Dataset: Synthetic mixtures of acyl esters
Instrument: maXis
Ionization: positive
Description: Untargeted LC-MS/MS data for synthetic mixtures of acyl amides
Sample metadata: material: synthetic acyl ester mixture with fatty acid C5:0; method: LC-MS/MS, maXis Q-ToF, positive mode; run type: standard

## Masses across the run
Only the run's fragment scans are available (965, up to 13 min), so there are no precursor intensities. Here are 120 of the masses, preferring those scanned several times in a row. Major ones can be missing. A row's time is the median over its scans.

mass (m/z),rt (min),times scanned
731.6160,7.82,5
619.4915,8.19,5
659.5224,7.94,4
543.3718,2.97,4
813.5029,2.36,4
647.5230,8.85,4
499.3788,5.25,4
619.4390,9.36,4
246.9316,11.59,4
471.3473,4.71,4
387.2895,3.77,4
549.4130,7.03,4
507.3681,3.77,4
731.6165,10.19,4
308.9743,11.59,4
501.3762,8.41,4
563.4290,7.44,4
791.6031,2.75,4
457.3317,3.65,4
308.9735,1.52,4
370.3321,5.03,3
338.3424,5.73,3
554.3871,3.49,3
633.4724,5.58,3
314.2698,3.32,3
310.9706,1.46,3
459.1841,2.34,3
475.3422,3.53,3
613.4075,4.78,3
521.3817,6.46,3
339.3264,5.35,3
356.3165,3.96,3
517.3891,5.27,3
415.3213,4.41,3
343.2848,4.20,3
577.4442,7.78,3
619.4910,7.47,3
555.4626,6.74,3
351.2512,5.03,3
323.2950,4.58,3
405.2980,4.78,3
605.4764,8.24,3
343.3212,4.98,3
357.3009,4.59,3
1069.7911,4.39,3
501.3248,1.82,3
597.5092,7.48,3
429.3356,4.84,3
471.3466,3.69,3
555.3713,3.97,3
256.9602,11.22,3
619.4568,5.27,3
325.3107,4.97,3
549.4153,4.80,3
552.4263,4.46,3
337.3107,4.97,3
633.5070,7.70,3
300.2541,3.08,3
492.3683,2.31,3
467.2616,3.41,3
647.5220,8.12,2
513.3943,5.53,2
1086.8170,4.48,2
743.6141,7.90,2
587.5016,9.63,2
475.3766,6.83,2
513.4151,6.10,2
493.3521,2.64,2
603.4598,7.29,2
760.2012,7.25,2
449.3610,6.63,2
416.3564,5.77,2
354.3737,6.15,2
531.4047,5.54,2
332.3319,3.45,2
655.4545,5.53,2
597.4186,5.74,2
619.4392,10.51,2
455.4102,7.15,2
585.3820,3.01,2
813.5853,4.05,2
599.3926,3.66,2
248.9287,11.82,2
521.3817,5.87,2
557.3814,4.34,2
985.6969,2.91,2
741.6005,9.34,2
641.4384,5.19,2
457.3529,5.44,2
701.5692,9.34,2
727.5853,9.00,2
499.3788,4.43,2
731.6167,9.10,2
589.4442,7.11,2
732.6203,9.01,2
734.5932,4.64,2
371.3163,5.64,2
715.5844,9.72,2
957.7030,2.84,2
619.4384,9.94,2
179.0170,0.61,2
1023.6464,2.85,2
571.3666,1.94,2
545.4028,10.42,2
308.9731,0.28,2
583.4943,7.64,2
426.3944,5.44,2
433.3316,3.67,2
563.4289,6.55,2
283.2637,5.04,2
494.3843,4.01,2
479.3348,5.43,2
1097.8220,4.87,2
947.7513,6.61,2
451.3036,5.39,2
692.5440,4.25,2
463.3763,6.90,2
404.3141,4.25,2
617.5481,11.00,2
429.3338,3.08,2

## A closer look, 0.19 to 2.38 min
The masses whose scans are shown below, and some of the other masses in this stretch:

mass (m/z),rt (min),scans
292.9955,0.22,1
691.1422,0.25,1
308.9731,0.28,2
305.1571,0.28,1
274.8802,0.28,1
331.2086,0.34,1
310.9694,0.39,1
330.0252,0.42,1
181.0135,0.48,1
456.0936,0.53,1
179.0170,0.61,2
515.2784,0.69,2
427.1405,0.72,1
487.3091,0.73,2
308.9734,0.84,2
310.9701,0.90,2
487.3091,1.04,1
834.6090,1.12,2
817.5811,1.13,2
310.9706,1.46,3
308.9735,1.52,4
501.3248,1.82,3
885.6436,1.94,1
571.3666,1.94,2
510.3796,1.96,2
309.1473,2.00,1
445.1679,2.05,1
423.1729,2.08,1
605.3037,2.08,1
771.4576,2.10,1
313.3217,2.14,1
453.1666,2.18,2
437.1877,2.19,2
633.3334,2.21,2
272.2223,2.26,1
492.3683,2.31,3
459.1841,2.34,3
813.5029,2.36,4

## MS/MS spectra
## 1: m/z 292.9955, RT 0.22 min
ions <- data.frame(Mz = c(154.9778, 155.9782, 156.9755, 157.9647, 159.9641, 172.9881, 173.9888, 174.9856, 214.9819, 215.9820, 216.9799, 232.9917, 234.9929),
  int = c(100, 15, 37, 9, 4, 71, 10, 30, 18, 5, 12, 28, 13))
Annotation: Likely inorganic or metal-containing ion.

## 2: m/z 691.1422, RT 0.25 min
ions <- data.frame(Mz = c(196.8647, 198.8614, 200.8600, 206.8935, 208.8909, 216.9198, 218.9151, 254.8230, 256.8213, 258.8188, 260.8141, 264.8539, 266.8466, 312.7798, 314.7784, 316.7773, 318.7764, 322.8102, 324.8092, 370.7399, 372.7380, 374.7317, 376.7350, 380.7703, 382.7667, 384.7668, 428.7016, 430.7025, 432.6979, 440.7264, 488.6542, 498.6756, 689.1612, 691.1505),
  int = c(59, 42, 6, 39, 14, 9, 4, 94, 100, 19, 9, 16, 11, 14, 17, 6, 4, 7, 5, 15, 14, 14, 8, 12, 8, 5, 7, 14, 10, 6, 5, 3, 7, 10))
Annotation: Likely inorganic or metal-containing ion.

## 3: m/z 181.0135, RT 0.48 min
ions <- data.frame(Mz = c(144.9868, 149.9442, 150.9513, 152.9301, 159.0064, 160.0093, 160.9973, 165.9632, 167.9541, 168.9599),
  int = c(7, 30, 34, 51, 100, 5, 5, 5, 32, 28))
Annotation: Likely inorganic or metal-containing ion.

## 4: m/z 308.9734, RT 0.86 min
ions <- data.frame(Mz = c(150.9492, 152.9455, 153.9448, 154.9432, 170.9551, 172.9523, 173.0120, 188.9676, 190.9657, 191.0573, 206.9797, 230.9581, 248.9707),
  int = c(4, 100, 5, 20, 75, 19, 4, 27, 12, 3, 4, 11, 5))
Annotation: Likely inorganic or metal-containing ion.

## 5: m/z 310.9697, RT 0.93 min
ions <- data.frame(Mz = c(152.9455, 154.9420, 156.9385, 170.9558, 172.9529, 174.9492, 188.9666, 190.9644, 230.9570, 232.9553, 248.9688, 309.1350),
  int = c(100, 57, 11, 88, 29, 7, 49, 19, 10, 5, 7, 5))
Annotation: Likely inorganic or metal-containing ion.

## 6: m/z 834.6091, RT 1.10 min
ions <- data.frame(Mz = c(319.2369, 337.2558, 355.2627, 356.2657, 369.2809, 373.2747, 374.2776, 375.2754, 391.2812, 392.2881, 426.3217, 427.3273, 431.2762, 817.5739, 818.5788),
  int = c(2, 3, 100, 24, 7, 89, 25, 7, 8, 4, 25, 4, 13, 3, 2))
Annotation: Composition C48H84NO10+; not identified further. Likely class: Steroids and steroid derivatives.
Peak assignments:
  355.2627 C24H35O2+
  373.2747 C24H37O3+
  426.3217 C24H44NO5+

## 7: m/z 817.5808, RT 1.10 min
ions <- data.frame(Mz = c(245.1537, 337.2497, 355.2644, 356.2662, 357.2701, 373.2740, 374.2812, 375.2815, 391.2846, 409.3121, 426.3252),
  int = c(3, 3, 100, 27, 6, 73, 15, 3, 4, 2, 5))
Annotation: Composition C48H81O10+; not identified further.

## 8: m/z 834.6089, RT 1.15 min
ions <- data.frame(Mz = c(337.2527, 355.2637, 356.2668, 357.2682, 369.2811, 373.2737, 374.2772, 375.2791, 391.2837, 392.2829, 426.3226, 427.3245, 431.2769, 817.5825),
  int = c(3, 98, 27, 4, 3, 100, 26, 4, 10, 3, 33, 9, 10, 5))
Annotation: Composition C48H84NO10+; not identified further. Likely class: Steroids and steroid derivatives.
Peak assignments:
  355.2637 C24H35O2+
  373.2737 C24H37O3+
  391.2837 C24H39O4+
  426.3226 C24H44NO5+
  431.2769 C26H39O5+
  817.5825 C48H81O10+ loss of NH3

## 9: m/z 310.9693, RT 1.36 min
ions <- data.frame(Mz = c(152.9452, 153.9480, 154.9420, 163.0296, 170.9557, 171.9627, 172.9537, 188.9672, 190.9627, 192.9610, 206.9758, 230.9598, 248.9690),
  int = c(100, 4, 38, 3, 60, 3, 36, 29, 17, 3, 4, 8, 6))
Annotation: Likely inorganic or metal-containing ion.

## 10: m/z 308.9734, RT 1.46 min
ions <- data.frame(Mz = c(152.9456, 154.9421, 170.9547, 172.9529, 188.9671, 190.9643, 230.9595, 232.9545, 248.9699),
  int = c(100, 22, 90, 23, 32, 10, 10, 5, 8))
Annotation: Likely inorganic or metal-containing ion.

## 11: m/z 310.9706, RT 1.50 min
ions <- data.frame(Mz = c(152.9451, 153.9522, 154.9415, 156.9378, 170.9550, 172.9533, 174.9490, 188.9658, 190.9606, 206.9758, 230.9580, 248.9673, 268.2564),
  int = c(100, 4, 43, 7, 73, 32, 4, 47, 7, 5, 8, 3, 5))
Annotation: Likely inorganic or metal-containing ion.

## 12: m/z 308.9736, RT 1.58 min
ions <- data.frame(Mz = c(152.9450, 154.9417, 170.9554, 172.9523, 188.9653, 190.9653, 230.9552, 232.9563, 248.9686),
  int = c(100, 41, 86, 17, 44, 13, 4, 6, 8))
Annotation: Likely inorganic or metal-containing ion.

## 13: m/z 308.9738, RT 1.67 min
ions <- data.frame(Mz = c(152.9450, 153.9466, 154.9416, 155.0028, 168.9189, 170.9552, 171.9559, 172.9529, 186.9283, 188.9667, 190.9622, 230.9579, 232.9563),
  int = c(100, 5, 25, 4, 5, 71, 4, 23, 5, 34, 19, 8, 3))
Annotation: Likely inorganic or metal-containing ion.

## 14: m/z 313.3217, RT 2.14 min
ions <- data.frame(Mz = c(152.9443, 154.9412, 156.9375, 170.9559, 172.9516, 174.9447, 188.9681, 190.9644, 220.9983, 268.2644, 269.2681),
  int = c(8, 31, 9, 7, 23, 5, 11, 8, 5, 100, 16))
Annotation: Composition C19H41N2O+; not identified further. This scan alone may not settle the call.

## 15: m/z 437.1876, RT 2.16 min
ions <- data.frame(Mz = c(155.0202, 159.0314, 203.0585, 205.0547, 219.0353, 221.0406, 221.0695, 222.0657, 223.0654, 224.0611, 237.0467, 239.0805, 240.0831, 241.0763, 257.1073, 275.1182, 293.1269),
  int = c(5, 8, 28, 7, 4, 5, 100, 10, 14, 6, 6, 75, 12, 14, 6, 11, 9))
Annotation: Ranked ion formulas (unconfirmed): C18H34N2O6PS+, score 0.10.

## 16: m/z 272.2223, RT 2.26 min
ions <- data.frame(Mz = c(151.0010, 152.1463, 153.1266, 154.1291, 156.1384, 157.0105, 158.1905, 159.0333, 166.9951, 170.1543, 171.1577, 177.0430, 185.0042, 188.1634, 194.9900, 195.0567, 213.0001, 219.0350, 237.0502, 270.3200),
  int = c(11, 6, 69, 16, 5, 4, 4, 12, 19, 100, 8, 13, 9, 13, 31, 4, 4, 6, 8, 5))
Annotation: C15H30NO3+; most likely C15H29NO3 as [M+H]+. No structure assigned.
Peak assignments:
  153.1266 C10H17O+
  156.1384 C9H18NO+
  170.1543 C10H20NO+
  188.1634 C10H22NO2+ loss of C5H8O
Possible structures for C15H29NO3 [M+H]+ (probability):
  0.14 10-(3-methylbutanoylamino)decanoic acid, CC(C)CC(=O)NCCCCCCCCCC(=O)O
  0.03 5,5-dimethyl-4-[2-(pentanoylamino)ethyl]hexanoic acid, CCCCC(=O)NCCC(CCC(=O)O)C(C)(C)C
  0.83 other

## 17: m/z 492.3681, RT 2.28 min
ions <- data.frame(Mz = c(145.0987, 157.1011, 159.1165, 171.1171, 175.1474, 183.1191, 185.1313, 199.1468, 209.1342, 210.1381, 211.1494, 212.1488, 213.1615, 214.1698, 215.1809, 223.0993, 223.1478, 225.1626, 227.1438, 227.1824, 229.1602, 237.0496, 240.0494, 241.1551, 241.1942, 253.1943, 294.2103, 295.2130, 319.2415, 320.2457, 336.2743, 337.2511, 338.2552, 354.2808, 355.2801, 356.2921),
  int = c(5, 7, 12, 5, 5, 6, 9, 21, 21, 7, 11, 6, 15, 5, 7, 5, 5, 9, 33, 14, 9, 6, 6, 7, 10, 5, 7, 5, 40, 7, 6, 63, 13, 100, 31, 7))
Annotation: Fragments with one fitting formula: 159.1165 C12H15+, 157.1011 C12H13+.

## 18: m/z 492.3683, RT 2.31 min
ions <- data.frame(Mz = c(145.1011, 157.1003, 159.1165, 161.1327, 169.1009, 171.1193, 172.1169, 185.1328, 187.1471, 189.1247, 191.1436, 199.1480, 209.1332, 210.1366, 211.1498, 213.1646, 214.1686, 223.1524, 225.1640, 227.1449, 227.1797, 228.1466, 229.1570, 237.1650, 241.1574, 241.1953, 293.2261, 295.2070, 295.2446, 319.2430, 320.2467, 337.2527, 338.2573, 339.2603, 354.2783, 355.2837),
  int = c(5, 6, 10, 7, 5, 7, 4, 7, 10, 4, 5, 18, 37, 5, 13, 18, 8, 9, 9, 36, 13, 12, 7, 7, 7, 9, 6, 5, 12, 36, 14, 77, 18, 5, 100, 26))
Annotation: Fragments with one fitting formula: 161.1327 C12H17+, 159.1165 C12H15+, 157.1003 C12H13+, 145.1011 C11H13+.

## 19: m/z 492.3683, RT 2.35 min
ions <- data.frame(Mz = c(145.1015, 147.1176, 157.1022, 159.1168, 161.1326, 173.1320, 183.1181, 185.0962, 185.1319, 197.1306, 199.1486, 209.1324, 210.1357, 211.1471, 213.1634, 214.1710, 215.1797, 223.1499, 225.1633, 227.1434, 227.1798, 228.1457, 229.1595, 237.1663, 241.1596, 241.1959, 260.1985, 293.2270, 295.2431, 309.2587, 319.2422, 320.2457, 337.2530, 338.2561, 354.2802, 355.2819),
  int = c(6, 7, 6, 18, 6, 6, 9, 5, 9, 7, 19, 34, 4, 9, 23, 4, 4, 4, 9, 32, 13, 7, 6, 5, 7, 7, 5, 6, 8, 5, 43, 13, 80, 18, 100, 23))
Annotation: Fragments with one fitting formula: 173.1320 C13H17+, 161.1326 C12H17+, 159.1168 C12H15+, 145.1015 C11H13+.

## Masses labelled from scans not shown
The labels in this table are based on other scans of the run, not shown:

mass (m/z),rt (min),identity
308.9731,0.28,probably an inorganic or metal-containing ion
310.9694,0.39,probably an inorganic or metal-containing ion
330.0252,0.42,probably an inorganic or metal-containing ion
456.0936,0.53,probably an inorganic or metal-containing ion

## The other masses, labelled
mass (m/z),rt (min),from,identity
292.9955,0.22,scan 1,probably an inorganic or metal-containing ion
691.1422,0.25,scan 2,probably an inorganic or metal-containing ion
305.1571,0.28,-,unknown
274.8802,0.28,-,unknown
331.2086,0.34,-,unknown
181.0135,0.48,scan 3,probably an inorganic or metal-containing ion
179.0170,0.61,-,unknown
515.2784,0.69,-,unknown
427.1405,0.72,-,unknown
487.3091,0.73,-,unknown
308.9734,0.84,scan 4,probably an inorganic or metal-containing ion
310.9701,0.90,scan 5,probably an inorganic or metal-containing ion
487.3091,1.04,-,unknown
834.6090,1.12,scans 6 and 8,C48H84NO10+
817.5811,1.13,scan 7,probably C48H81O10+
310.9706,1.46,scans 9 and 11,probably an inorganic or metal-containing ion
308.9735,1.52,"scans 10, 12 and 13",probably an inorganic or metal-containing ion
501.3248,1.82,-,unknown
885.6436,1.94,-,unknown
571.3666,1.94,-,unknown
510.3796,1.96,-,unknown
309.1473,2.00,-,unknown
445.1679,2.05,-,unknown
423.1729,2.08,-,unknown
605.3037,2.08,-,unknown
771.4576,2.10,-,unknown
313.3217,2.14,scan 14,probably C19H41N2O+
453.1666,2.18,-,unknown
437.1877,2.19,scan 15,unknown
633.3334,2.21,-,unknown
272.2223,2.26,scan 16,probably C15H29NO3 [M+H]+
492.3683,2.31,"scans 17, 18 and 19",unknown
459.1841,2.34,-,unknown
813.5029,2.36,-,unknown